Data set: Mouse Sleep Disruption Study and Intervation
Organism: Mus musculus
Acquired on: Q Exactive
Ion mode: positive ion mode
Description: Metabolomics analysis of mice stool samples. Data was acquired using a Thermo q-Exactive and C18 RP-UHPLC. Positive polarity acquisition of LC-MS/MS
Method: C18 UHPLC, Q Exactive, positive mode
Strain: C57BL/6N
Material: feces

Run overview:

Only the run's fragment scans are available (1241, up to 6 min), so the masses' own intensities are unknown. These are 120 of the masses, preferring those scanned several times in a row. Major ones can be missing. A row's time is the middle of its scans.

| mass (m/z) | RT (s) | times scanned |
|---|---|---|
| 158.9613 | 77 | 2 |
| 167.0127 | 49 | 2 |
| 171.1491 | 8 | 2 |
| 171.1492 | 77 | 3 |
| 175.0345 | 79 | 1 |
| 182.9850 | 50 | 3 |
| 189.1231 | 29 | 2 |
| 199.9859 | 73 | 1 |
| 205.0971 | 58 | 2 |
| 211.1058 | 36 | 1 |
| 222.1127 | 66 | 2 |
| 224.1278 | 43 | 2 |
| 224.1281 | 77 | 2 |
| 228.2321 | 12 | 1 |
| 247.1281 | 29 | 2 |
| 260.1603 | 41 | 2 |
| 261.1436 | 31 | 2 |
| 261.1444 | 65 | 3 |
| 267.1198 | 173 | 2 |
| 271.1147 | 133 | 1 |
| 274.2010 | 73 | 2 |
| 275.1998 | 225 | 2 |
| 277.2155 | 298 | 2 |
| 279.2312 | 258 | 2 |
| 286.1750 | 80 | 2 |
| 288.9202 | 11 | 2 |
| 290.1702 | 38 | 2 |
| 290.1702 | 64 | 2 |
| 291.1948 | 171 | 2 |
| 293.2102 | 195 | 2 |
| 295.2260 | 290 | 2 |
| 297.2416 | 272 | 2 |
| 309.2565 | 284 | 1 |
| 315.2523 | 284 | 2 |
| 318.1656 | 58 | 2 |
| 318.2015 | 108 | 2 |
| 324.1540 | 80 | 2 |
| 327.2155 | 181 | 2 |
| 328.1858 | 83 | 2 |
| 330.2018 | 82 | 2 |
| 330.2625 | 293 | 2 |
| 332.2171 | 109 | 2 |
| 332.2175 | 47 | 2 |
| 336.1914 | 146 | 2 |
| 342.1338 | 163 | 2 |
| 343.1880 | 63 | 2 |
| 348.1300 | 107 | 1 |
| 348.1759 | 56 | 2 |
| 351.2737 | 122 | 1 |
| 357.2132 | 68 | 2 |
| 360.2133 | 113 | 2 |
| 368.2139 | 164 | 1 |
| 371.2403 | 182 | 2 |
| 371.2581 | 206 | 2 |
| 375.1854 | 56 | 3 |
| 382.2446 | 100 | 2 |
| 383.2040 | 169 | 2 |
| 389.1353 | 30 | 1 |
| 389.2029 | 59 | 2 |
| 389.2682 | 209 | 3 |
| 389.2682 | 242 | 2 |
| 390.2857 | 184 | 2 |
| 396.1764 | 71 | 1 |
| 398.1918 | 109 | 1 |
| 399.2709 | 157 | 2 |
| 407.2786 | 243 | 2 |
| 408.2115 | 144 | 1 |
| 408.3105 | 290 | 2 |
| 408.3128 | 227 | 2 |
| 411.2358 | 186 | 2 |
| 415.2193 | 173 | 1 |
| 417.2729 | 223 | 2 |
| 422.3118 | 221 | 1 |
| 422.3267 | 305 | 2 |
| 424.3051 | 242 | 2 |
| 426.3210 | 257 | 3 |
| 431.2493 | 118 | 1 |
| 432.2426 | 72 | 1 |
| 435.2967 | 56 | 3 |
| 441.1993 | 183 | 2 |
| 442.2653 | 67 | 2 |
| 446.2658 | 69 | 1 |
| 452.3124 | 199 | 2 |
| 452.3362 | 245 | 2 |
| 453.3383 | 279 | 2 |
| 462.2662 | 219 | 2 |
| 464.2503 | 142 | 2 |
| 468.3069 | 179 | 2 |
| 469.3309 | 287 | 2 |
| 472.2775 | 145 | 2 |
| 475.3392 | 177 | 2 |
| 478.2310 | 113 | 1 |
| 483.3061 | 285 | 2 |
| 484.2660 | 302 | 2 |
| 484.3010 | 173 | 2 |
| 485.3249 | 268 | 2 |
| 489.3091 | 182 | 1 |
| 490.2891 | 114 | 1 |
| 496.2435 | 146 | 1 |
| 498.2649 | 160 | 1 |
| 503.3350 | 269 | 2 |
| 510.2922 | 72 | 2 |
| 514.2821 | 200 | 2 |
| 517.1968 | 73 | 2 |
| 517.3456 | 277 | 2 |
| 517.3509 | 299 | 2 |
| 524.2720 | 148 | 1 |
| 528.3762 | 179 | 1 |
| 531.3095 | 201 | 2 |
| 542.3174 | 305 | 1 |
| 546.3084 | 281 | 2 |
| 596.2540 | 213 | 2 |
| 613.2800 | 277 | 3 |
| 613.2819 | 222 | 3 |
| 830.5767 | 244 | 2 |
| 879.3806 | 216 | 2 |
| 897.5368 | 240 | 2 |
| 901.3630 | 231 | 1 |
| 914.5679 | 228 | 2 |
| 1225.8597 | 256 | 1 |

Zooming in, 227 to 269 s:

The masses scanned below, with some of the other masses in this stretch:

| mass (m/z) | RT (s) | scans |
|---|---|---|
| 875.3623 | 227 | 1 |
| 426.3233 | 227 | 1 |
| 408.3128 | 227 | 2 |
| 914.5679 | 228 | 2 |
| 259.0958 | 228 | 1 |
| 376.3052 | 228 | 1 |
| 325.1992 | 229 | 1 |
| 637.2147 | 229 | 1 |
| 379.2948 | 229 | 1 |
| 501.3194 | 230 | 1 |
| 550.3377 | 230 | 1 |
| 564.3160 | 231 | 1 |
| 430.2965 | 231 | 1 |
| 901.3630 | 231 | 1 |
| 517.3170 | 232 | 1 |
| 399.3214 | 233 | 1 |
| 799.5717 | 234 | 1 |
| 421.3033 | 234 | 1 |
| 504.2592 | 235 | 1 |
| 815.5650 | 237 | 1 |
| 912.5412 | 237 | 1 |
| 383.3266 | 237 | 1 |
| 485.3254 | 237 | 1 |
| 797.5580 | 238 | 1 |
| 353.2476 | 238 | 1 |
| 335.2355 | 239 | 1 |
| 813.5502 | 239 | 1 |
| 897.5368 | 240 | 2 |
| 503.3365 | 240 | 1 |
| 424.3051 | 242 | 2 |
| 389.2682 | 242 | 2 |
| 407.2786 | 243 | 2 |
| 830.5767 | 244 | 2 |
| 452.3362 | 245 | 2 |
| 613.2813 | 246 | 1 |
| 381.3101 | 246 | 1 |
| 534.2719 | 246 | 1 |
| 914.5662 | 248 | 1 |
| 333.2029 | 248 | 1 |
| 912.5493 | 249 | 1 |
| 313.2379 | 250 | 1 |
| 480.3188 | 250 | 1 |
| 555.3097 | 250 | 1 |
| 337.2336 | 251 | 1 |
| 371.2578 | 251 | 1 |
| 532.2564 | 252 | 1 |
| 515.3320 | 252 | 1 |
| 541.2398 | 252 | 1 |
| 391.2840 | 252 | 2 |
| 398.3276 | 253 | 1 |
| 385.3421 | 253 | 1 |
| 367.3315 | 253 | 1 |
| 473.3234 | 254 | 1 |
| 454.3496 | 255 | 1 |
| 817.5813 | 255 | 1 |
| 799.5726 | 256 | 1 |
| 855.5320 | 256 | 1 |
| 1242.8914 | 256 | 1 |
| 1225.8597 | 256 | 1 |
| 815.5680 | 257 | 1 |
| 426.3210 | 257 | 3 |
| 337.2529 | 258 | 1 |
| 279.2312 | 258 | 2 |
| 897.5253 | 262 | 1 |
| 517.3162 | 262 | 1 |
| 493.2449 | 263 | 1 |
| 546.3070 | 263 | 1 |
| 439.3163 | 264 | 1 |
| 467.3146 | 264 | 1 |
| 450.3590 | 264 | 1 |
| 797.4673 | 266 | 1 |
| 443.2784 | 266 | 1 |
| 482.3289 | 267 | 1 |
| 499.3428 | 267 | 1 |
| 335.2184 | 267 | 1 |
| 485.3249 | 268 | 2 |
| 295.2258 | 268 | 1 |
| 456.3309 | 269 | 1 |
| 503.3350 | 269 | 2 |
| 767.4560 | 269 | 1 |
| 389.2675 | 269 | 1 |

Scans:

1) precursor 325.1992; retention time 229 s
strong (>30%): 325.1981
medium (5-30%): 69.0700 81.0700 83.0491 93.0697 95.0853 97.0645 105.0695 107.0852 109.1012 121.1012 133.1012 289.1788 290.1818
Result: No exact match. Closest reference: FA 18:2;O3 ([M+H-H2O]+ 311.2217), shifted by +13.9793 (+O -H2). 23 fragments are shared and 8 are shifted. That gives C18H29O5+. Treat the relationship as a lead only.
Fragment ions: 325.1981: C18H29O5+ (precursor); 289.1788: C18H25O3+ loss of 2 H2O; 133.1012: C10H13+ loss of C8H16O5; 121.1012: C9H13+; 109.1012: C8H13+; 107.0852: C8H11+; 105.0695: C8H9+; 97.0645: C6H9O+; 95.0853: C7H11+; 93.0697: C7H9+; 83.0491: C5H7O+; 81.0700: C6H9+; 69.0700: C5H9+

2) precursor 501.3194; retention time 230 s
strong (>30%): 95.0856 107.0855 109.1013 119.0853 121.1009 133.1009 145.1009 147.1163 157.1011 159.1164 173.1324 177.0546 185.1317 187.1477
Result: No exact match. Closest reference: 9-acetyl-17-hydroxy-10,14-dimethyl-20-oxahexacyclo[11.9.0.0<2,10>.0<4,9>.0<14, 19>.0<19,21>]docosane, CC(=O)C12CCCCC1CC1C3CC4OC45CC(O)CCC5(C)C3CCC12C ([M+H-H2O]+ 369.2788), shifted by +132.0423 (+C5H8O4). (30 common, 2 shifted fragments) Ion formula C30H45O6+. The link is tentative.
Fragment ions: 187.1477: C14H19+; 185.1317: C14H17+; 173.1324: C13H17+; 159.1164: C12H15+; 157.1011: C12H13+; 147.1163: C11H15+; 145.1009: C11H13+; 133.1009: C10H13+; 121.1009: C9H13+; 119.0853: C9H11+; 109.1013: C8H13+; 107.0855: C8H11+; 95.0856: C7H11+

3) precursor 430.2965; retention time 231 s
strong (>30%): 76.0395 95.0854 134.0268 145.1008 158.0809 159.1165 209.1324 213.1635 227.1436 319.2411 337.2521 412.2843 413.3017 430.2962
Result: Ion formula C26H40NO4+; adduct and structure open. Confidence 1.00. Class: Steroids and steroid derivatives.
Fragment ions: 430.2962: C26H40NO4+ (precursor); 412.2843: C26H38NO3+ loss of H2O; 337.2521: C24H33O+ loss of C2H7NO3; 319.2411: C24H31+; 227.1436: C16H19O+; 213.1635: C16H21+; 209.1324: C16H17+; 159.1165: C12H15+; 158.0809: C7H12NO3+; 145.1008: C11H13+; 95.0854: C7H11+; 76.0395: C2H6NO2+

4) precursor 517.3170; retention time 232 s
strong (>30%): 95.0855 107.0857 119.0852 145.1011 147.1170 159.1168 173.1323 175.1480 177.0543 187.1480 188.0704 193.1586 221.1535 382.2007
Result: Likely formula C30H44O7 ([M+H]+, ion C30H45O7+). Confidence 0.84.
Fragment ions: 221.1535: C14H21O2+; 193.1586: C13H21O+; 187.1480: C14H19+; 177.0543: C10H9O3+; 175.1480: C13H19+; 173.1323: C13H17+; 159.1168: C12H15+; 147.1170: C11H15+; 145.1011: C11H13+; 119.0852: C9H11+; 107.0857: C8H11+; 95.0855: C7H11+

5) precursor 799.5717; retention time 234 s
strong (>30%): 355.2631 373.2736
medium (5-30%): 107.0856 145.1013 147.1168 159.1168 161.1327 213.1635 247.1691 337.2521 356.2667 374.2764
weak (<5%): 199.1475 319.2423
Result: Ion formula C48H79O9+; adduct and structure open. This ion alone may not settle the call. Confidence 0.93.
Fragment ions: 373.2736: C24H37O3+; 355.2631: C24H35O2+; 337.2521: C24H33O+; 319.2423: C24H31+; 247.1691: C16H23O2+; 213.1635: C16H21+; 199.1475: C15H19+; 161.1327: C12H17+; 159.1168: C12H15+; 147.1168: C11H15+; 145.1013: C11H13+; 107.0856: C8H11+

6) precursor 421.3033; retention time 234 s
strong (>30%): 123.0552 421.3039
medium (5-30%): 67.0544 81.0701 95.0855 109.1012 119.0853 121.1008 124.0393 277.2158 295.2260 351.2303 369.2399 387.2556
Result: Likely formula C22H42N2O4 ([M+Na]+, ion C22H42N2NaO4+). This ion alone may not settle the call. Confidence 0.86.
Fragment ions: 421.3039: C22H42N2NaO4+ (precursor); 295.2260: C18H31O3+ loss of C4H11N2NaO; 277.2158: C18H29O2+; 124.0393: C6H6NO2+; 123.0552: C6H7N2O+; 121.1008: C9H13+; 119.0853: C9H11+; 109.1012: C8H13+; 95.0855: C7H11+; 81.0701: C6H9+; 67.0544: C5H7+

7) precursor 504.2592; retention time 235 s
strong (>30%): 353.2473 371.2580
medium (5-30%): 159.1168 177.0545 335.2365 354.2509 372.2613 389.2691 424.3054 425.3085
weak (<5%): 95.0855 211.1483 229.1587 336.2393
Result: Tentative composition C24H42NO8S+.

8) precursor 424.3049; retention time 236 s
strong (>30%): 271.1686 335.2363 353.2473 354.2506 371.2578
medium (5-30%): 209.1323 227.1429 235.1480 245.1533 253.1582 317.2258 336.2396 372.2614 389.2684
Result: Tentatively 7-Ketodeoxycholic acid, CC(CCC(=O)O)C1CCC2C3C(=O)CC4CC(O)CCC4(C)C3CC(O)C12C (C24H38O5, [M+NH4]+). Confidence 0.67. Class: Steroids and steroid derivatives.
Possible structures for C24H38O5 [M+NH4]+ (probability): 7-Ketodeoxycholic acid, CC(CCC(=O)O)C1CCC2C3C(=O)CC4CC(O)CCC4(C)C3CC(O)C12C 67%; none of these 33%
Fragment ions: 389.2684: C24H37O4+ loss of H2O + NH3; 371.2578: C24H35O3+ loss of 2 H2O + NH3; 353.2473: C24H33O2+; 335.2363: C24H31O+; 227.1429: C16H19O+; 209.1323: C16H17+

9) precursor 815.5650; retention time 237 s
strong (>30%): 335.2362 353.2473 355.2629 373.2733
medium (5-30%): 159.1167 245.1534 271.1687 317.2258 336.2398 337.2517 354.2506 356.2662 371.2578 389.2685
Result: Small ions: 159.1167 C12H15+.

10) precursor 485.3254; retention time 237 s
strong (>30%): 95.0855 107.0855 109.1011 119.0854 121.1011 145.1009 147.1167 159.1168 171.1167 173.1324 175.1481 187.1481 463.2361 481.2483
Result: Likely formula C30H44O5 ([M+H]+, ion C30H45O5+). Confidence 0.83.
Fragment ions: 187.1481: C14H19+; 175.1481: C13H19+; 173.1324: C13H17+; 171.1167: C13H15+; 159.1168: C12H15+; 147.1167: C11H15+; 145.1009: C11H13+; 121.1011: C9H13+; 119.0854: C9H11+; 109.1011: C8H13+; 107.0855: C8H11+; 95.0855: C7H11+

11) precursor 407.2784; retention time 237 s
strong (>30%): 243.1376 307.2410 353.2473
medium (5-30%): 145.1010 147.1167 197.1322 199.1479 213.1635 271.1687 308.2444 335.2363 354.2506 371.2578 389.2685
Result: Appears at about the same time as scan 8, and the two masses fit one molecule, C24H38O5, as [M+NH4]+ there and [M+H]+ here. Without that clue: [M+H]+ of 3-alpha-7-beta-12-keto (C24H38O5); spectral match. CC(CCC(=O)O)C1CCC2C3C(O)CC4CC(O)CCC4(C)C3CC(=O)C12C.
Fragment ions: 389.2685: C24H37O4+ loss of H2O; 371.2578: C24H35O3+ loss of 2 H2O; 353.2473: C24H33O2+ loss of 3 H2O; 335.2363: C24H31O+; 307.2410: C23H31+; 213.1635: C16H21+ loss of C8H18O5; 199.1479: C15H19+; 197.1322: C15H17+; 147.1167: C11H15+; 145.1010: C11H13+

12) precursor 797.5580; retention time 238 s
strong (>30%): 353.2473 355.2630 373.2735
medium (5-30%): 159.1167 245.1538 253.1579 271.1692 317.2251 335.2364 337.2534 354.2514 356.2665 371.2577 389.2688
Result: Small ions: 159.1167 C12H15+.

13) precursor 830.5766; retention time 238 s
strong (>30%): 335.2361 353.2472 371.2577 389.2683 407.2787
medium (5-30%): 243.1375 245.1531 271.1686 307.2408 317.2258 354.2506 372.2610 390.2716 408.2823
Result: Appears at about the same time as scan 11, and the two masses fit one molecule, C24H38O5, as [M+H]+ there and [2M+NH4]+ here. Going by this scan only: Likely 3-Dehydrocholic acid, CC(CCC(=O)O)C1CCC2C3C(O)CC4CC(=O)CCC4(C)C3CC(O)C12C or a close isomer (C24H38O5, [2M+NH4]+). Confidence 0.82. Class: Steroids and steroid derivatives. This ion alone may not settle the call.
Fragment ions: 407.2787: C24H39O5+; 389.2683: C24H37O4+; 371.2577: C24H35O3+; 353.2472: C24H33O2+; 335.2361: C24H31O+; 317.2258: C24H29+; 307.2408: C23H31+; 271.1686: C18H23O2+; 245.1531: C16H21O2+; 243.1375: C16H19O2+

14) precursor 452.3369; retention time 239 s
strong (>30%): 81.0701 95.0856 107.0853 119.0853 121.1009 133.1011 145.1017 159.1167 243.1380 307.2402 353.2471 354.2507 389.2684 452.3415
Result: Ion formula C26H46NO5+; adduct and structure open. Confidence 0.99.
Fragment ions: 452.3415: C26H46NO5+ (precursor); 389.2684: C24H37O4+; 353.2471: C24H33O2+; 307.2402: C23H31+; 243.1380: C16H19O2+; 159.1167: C12H15+; 145.1017: C11H13+; 133.1011: C10H13+; 121.1009: C9H13+; 119.0853: C9H11+; 107.0853: C8H11+; 95.0856: C7H11+; 81.0701: C6H9+

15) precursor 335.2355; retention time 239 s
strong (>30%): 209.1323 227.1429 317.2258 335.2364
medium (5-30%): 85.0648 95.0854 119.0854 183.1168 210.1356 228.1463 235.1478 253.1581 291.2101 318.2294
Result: Tentative composition C24H31O+. Confidence 0.85.
Fragment ions: 335.2364: C24H31O+ (precursor); 317.2258: C24H29+ loss of H2O; 291.2101: C22H27+ loss of C2H4O; 253.1581: C18H21O+ loss of C6H10; 235.1478: C18H19+ loss of C6H12O; 227.1429: C16H19O+ loss of C8H12; 209.1323: C16H17+ loss of C8H14O; 183.1168: C14H15+ loss of C10H16O; 119.0854: C9H11+; 95.0854: C7H11+; 85.0648: C5H9O+

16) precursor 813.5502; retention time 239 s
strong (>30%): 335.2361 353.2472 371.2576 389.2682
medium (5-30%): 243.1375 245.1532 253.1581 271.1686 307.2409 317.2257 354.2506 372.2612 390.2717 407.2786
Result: Comes out with scan 11, and together they fit one molecule, C24H38O5, as [M+H]+ there and [2M+H]+ here. That would make the ion C48H77O10+.
Fragment ions: 407.2786: C24H39O5+; 389.2682: C24H37O4+; 371.2576: C24H35O3+; 353.2472: C24H33O2+; 335.2361: C24H31O+; 317.2257: C24H29+; 307.2409: C23H31+; 271.1686: C18H23O2+; 253.1581: C18H21O+; 245.1532: C16H21O2+; 243.1375: C16H19O2+

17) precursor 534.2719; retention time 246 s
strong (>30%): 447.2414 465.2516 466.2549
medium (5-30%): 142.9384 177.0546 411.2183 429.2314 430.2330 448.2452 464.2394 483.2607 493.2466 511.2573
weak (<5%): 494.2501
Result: Formula candidates: C25H44NO9S+ 0.36.

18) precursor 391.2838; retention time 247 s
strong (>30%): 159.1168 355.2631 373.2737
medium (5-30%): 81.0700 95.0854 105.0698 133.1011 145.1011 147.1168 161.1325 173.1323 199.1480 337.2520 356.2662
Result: Likely cholic acid, CC(CCC(=O)O)C1CCC2C3C(O)CC4CC(O)CCC4(C)C3CC(O)C12C or a close isomer (C24H40O5, [M+H-H2O]+). Confidence 0.73.
Possible structures (probability): cholic acid, CC(CCC(=O)O)C1CCC2C3C(O)CC4CC(O)CCC4(C)C3CC(O)C12C as [M+H-H2O]+ 35%; CC(CCC(=O)O)C1CCC2C3CCC4CC(O)CCC4(C)C34OC4CC12C as [M+H]+ 4%; 3beta-Hydroxy-11-oxo-5beta-cholan-24-oic Acid, CC(CCC(=O)O)C1CCC2C3CCC4CC(O)CCC4(C)C3C(=O)CC12C as [M+H]+ 4%; CC(CCC(=O)O)C1CCC2C3C(O)CC4CC(O)CCC4(C)C3C(O)CC12C as [M+H-H2O]+ 4%; 3alpha,12alpha,15alpha-Trihydroxy-5beta-cholan-24-oic Acid, CC(CCC(=O)O)C1CC(O)C2C3CCC4CC(O)CCC4(C)C3CC(O)C12C as [M+H-H2O]+ 4%; none of these 49%
Fragment ions: 373.2737: C24H37O3+ loss of H2O; 355.2631: C24H35O2+ loss of 2 H2O; 337.2520: C24H33O+ loss of 3 H2O; 199.1480: C15H19+ loss of C9H20O4; 173.1323: C13H17+; 161.1325: C12H17+; 159.1168: C12H15+; 147.1168: C11H15+; 145.1011: C11H13+; 133.1011: C10H13+; 105.0698: C8H9+; 95.0854: C7H11+; 81.0700: C6H9+

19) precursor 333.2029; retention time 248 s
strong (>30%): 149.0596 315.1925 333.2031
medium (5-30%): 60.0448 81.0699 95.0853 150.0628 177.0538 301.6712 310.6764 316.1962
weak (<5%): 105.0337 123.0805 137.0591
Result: Mass differences fit H2O to 315.1925. Small ions: 123.0805 C8H11O+, 95.0853 C7H11+, 81.0699 C6H9+, 60.0448 C2H6NO+.

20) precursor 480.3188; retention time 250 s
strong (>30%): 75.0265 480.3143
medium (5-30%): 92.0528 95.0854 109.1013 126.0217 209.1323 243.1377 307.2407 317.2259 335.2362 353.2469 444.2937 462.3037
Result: Small ions: 109.1013 C8H13+, 95.0854 C7H11+.

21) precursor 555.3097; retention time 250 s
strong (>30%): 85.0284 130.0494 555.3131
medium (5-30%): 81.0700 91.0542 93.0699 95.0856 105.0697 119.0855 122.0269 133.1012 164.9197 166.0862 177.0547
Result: Formula candidates: C28H47N2O7S+ 0.25. Small ions: 133.1012 C10H13+, 130.0494 C5H8NO3+, 119.0855 C9H11+, 105.0697 C8H9+, 95.0856 C7H11+, 93.0699 C7H9+, 91.0542 C7H7+, 85.0284 C4H5O2+, 81.0700 C6H9+.

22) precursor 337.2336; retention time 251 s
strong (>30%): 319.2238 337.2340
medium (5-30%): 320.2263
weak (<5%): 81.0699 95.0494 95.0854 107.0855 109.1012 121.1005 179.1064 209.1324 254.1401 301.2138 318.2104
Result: Likely formula C18H34O4 ([M+Na]+, ion C18H34NaO4+). A better scan would help confirm this. Confidence 0.89.
Fragment ions: 337.2340: C18H34NaO4+ (precursor); 319.2238: C18H32NaO3+ loss of H2O; 179.1064: C11H15O2+; 121.1005: C9H13+; 109.1012: C8H13+; 107.0855: C8H11+; 95.0854: C7H11+; 95.0494: C6H7O+; 81.0699: C6H9+

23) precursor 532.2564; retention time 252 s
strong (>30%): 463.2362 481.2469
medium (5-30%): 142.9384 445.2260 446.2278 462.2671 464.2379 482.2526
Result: Formula candidates: C25H42NO9S+ 0.49.

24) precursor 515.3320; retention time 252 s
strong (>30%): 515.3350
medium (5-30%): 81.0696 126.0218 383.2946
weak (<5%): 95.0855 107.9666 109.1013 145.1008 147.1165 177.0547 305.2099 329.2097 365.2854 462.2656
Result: Tentative composition C29H48NaO6+. A better scan would help confirm this. Confidence 0.68.
Fragment ions: 515.3350: C29H48NaO6+ (precursor); 383.2946: C26H39O2+; 365.2854: C26H37O+; 177.0547: C10H9O3+; 147.1165: C11H15+; 145.1008: C11H13+; 109.1013: C8H13+; 95.0855: C7H11+; 81.0696: C6H9+

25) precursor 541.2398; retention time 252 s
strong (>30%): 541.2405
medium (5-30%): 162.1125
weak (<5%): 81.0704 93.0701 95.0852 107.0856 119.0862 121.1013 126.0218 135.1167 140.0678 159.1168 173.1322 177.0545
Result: Small ions: 173.1322 C13H17+, 162.1125 C7H16NO3+, 159.1168 C12H15+, 135.1167 C10H15+, 121.1013 C9H13+, 119.0862 C9H11+, 107.0856 C8H11+, 95.0852 C7H11+, 93.0701 C7H9+, 81.0704 C6H9+.

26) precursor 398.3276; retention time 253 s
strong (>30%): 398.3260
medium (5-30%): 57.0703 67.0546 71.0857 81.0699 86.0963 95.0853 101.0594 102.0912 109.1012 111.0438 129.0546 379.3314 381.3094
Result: Tentative composition C23H44NO4+. A better scan would help confirm this. Confidence 0.84.
Fragment ions: 398.3260: C23H44NO4+ (precursor); 129.0546: C6H9O3+; 111.0438: C6H7O2+; 109.1012: C8H13+; 102.0912: C5H12NO+; 101.0594: C5H9O2+; 95.0853: C7H11+; 86.0963: C5H12N+; 81.0699: C6H9+; 71.0857: C5H11+; 67.0546: C5H7+; 57.0703: C4H9+

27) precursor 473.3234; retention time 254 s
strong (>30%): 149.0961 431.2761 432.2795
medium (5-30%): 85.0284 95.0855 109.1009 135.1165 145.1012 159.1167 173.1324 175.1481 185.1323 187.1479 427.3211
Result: Likely formula C29H44O5 ([M+H]+, ion C29H45O5+). Confidence 0.83.
Fragment ions: 427.3211: C28H43O3+ loss of CH2O2; 187.1479: C14H19+; 185.1323: C14H17+; 175.1481: C13H19+; 173.1324: C13H17+; 159.1167: C12H15+; 149.0961: C10H13O+; 145.1012: C11H13+; 135.1165: C10H15+; 109.1009: C8H13+; 95.0855: C7H11+; 85.0284: C4H5O2+

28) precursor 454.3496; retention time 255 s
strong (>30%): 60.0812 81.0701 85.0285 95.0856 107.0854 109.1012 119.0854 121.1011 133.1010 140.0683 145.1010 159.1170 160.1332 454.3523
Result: CAR 19:2;O, C26H47NO5, [M+H]+; acylcarnitine by its class-specific fragments.
Fragment ions: 454.3523: C26H48NO5+ (precursor); 160.1332: C8H18NO2+; 159.1170: C12H15+; 145.1010: C11H13+; 133.1010: C10H13+; 121.1011: C9H13+; 119.0854: C9H11+; 109.1012: C8H13+; 107.0854: C8H11+; 95.0856: C7H11+; 85.0285: C4H5O2+; 81.0701: C6H9+; 60.0812: C3H10N+

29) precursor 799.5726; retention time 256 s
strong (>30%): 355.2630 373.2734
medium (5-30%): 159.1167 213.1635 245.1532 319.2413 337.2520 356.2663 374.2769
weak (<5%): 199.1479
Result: Ion formula C48H79O9+; adduct and structure open. This ion alone may not settle the call. Confidence 0.92.
Fragment ions: 373.2734: C24H37O3+; 355.2630: C24H35O2+; 337.2520: C24H33O+; 319.2413: C24H31+; 245.1532: C16H21O2+; 213.1635: C16H21+; 199.1479: C15H19+; 159.1167: C12H15+

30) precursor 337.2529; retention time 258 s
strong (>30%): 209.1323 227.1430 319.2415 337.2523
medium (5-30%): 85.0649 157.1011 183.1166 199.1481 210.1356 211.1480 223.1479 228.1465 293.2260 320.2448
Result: Tentative composition C24H33O+. Confidence 0.84.
Fragment ions: 337.2523: C24H33O+ (precursor); 319.2415: C24H31+ loss of H2O; 293.2260: C22H29+ loss of C2H4O; 227.1430: C16H19O+ loss of C8H14; 223.1479: C17H19+ loss of C7H14O; 211.1480: C16H19+ loss of C8H14O; 209.1323: C16H17+ loss of C8H16O; 199.1481: C15H19+ loss of C9H14O; 183.1166: C14H15+ loss of C10H18O; 157.1011: C12H13+ loss of C12H20O; 85.0649: C5H9O+

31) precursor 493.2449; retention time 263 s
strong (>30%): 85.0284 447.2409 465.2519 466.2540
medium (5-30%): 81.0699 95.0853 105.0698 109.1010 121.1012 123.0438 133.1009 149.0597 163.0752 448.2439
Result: Mass differences fit CO to 465.2519, CH2O2 to 447.2409. Small ions: 133.1009 C10H13+, 121.1012 C9H13+, 109.1010 C8H13+, 105.0698 C8H9+, 95.0853 C7H11+, 85.0284 C4H5O2+, 81.0699 C6H9+.

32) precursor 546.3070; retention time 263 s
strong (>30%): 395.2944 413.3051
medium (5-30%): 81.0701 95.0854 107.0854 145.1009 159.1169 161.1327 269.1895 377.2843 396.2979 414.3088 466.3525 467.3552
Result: Ion formula C27H48NO8S+; adduct and structure open.

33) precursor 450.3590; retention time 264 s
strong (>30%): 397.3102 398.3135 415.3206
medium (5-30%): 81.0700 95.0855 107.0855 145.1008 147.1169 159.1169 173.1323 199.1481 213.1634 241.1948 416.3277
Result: Likely formula C27H44O4 ([M+NH4]+, ion C27H48NO4+). Confidence 0.90.
Possible structures for C27H44O4 [M+NH4]+ (probability): 3beta,7alpha-Dihydroxy-5-cholestenoate, CC(CCCC(C)C1CCC2C3C(O)C=C4CC(O)CCC4(C)C3CCC12C)C(=O)O 17%; CC(CCCC(C)C1CCC2C3=CCC4CC(O)CCC4(C)C3CC(O)C21C)C(=O)O (in silico) 3%; none of these 80%
Fragment ions: 416.3277: C27H44O3+•; 415.3206: C27H43O3+ loss of H2O + NH3; 397.3102: C27H41O2+ loss of 2 H2O + NH3; 241.1948: C18H25+; 213.1634: C16H21+; 199.1481: C15H19+; 173.1323: C13H17+; 159.1169: C12H15+; 147.1169: C11H15+; 145.1008: C11H13+; 107.0855: C8H11+; 95.0855: C7H11+; 81.0700: C6H9+

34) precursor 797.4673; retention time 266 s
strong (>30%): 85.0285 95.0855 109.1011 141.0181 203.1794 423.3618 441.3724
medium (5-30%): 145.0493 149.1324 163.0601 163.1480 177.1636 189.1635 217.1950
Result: [M+H]+ of C42H68O14; a weak lead is Soyasaponin III, CC1(C)CC(O)C2(C)CCC3(C)C(=CCC4C5(C)CCC(OC6OC(C(=O)O)C(O)C(O)C6OC6OC(CO)C(O)C(O)C6O)C(C)(CO)C5CCC43C)C2C1 or something close to it. Confidence 0.52.
Possible structures for C42H68O14 [M+H]+ (probability): Soyasaponin III, CC1(C)CC(O)C2(C)CCC3(C)C(=CCC4C5(C)CCC(OC6OC(C(=O)O)C(O)C(O)C6OC6OC(CO)C(O)C(O)C6O)C(C)(CO)C5CCC43C)C2C1 29%; none of these 71%
Fragment ions: 441.3724: C30H49O2+; 423.3618: C30H47O+; 217.1950: C16H25+; 203.1794: C15H23+; 189.1635: C14H21+; 177.1636: C13H21+; 163.1480: C12H19+; 163.0601: C6H11O5+; 149.1324: C11H17+; 145.0493: C6H9O4+; 141.0181: C6H5O4+; 109.1011: C8H13+; 95.0855: C7H11+; 85.0285: C4H5O2+

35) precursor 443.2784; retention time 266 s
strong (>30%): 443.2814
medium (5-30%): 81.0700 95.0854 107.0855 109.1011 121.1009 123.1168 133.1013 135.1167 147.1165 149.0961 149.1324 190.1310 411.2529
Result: Tentative composition C27H39O5+. This ion alone may not settle the call. Confidence 0.61.
Fragment ions: 443.2814: C27H39O5+ (precursor); 411.2529: C26H35O4+ loss of CH4O; 149.1324: C11H17+; 149.0961: C10H13O+; 147.1165: C11H15+; 135.1167: C10H15+; 133.1013: C10H13+; 123.1168: C9H15+; 121.1009: C9H13+; 109.1011: C8H13+; 107.0855: C8H11+; 95.0854: C7H11+; 81.0700: C6H9+

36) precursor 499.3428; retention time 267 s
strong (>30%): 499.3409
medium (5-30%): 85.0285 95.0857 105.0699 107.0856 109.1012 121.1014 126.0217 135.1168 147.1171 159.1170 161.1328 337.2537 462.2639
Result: Tentative composition C31H47O5+. A better scan would help confirm this. Confidence 0.85.
Fragment ions: 499.3409: C31H47O5+ (precursor); 337.2537: C24H33O+ loss of C7H14O4; 161.1328: C12H17+; 159.1170: C12H15+; 147.1171: C11H15+; 135.1168: C10H15+; 121.1014: C9H13+; 109.1012: C8H13+; 107.0856: C8H11+; 105.0699: C8H9+; 95.0857: C7H11+; 85.0285: C4H5O2+

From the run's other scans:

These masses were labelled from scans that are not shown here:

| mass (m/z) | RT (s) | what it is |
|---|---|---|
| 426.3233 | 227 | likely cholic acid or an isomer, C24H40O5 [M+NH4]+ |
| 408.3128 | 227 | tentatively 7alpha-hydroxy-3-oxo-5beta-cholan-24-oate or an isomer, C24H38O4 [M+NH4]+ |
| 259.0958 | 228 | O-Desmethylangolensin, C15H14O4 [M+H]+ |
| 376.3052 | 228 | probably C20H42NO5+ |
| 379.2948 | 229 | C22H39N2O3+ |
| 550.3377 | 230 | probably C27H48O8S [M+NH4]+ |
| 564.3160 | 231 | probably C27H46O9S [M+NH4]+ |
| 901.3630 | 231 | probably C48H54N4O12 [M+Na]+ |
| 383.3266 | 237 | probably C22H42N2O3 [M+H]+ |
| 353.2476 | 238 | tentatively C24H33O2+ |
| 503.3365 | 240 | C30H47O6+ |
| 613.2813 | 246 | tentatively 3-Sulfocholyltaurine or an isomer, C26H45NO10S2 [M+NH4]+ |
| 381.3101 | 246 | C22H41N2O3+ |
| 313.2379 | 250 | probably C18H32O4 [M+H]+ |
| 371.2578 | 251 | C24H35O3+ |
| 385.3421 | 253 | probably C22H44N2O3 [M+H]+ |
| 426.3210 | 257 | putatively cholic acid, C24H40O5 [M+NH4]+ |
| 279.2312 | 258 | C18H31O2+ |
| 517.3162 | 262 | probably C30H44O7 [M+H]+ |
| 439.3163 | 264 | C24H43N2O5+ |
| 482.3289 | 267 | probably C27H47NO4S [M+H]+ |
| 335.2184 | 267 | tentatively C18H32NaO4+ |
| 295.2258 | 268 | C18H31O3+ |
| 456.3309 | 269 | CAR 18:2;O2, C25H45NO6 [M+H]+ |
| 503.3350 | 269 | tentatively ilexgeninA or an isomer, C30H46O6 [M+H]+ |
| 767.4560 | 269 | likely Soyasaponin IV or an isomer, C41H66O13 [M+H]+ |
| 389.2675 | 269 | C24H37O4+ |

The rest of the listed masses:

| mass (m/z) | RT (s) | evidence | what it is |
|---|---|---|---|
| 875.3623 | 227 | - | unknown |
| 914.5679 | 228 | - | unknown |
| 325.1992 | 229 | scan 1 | C18H29O5+ |
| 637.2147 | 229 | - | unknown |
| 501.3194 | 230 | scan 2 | C30H45O6+ |
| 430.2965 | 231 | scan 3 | C26H40NO4+ |
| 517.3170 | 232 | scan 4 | probably C30H44O7 [M+H]+ |
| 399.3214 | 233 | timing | probably [M+H]+ of the molecule that gives 421.3033 (C22H42N2O4) |
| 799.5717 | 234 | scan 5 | probably C48H79O9+ |
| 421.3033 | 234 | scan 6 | probably C22H42N2O4 [M+Na]+ |
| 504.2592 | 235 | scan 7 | tentatively C24H42NO8S+ |
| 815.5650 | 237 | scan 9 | unknown |
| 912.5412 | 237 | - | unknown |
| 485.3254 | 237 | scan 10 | probably C30H44O5 [M+H]+ |
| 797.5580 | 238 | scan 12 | unknown |
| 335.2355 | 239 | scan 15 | tentatively C24H31O+ |
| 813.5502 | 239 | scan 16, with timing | probably [2M+H]+ of the molecule that gives 407.2786 (putatively 3-alpha-7-beta-12-keto) |
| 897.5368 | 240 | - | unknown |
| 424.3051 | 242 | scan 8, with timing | tentatively 7-Ketodeoxycholic acid, C24H38O5 [M+NH4]+, though it may just be [M+NH4]+ of the molecule that gives 407.2786 (putatively 3-alpha-7-beta-12-keto) |
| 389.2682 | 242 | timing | probably [M+H-H2O]+ of the molecule that gives 407.2786 (putatively 3-alpha-7-beta-12-keto) |
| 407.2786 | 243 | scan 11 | putatively 3-alpha-7-beta-12-keto, C24H38O5 [M+H]+ |
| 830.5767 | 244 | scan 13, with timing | likely 3-Dehydrocholic acid or an isomer, C24H38O5 [2M+NH4]+, though it may just be [2M+NH4]+ of the molecule that gives 407.2786 (putatively 3-alpha-7-beta-12-keto) |
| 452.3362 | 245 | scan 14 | C26H46NO5+ |
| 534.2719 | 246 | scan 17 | unknown |
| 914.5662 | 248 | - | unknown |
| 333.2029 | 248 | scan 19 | unknown |
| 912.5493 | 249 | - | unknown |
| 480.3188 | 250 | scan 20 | unknown |
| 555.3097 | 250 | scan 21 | unknown |
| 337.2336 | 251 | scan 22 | probably C18H34O4 [M+Na]+ |
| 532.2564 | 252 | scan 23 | unknown |
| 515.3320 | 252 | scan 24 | tentatively C29H48NaO6+ |
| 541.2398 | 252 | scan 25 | unknown |
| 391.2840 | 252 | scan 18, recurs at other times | likely cholic acid or an isomer, C24H40O5 [M+H-H2O]+ (perhaps background, or a peak's tail) |
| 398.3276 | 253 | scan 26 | tentatively C23H44NO4+ |
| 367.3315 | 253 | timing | probably [M+H-H2O]+ of the molecule that gives 385.3421 (C22H44N2O3) |
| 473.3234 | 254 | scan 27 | probably C29H44O5 [M+H]+ |
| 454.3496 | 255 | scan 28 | CAR 19:2;O, C26H47NO5 [M+H]+ |
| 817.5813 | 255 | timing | probably [2M+H]+ of the molecule that gives 426.3210 (putatively cholic acid) |
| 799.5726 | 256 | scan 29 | probably C48H79O9+ |
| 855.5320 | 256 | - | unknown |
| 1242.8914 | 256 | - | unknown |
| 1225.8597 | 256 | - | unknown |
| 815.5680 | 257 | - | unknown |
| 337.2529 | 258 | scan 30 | tentatively C24H33O+ |
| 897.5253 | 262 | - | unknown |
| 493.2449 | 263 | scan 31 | unknown |
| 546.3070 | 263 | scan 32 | probably C27H48NO8S+ |
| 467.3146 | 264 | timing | probably [M+H-2H2O]+ of the molecule that gives 503.3350 (tentatively ilexgeninA or an isomer) |
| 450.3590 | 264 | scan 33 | probably C27H44O4 [M+NH4]+ |
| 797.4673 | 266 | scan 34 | tentatively Soyasaponin III or an isomer, C42H68O14 [M+H]+ |
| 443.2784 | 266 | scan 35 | tentatively C27H39O5+ |
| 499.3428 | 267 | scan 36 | tentatively C31H47O5+ |
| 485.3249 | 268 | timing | probably [M+H-H2O]+ of the molecule that gives 503.3350 (tentatively ilexgeninA or an isomer) |

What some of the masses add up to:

- At 234 s, 2 masses probably come from one molecule, C22H42N2O4: 421.3033 [M+Na]+ and 399.3214 [M+H]+.
- At 243 s, 3 masses probably come from one molecule, putatively 3-alpha-7-beta-12-keto (C24H38O5): 407.2786 [M+H]+, 389.2682 [M+H-H2O]+ and 813.5502 [2M+H]+.
- At 253 s, 2 masses probably come from one molecule, C22H44N2O3: 385.3421 [M+H]+ and 367.3315 [M+H-H2O]+.
- At 257 s, 2 masses probably come from one molecule, putatively cholic acid (C24H40O5): 426.3210 [M+NH4]+ and 817.5813 [2M+H]+.
- At 269 s, 3 masses probably come from one molecule, tentatively ilexgeninA or an isomer (C30H46O6): 503.3350 [M+H]+, 485.3249 [M+H-H2O]+ and 467.3146 [M+H-2H2O]+.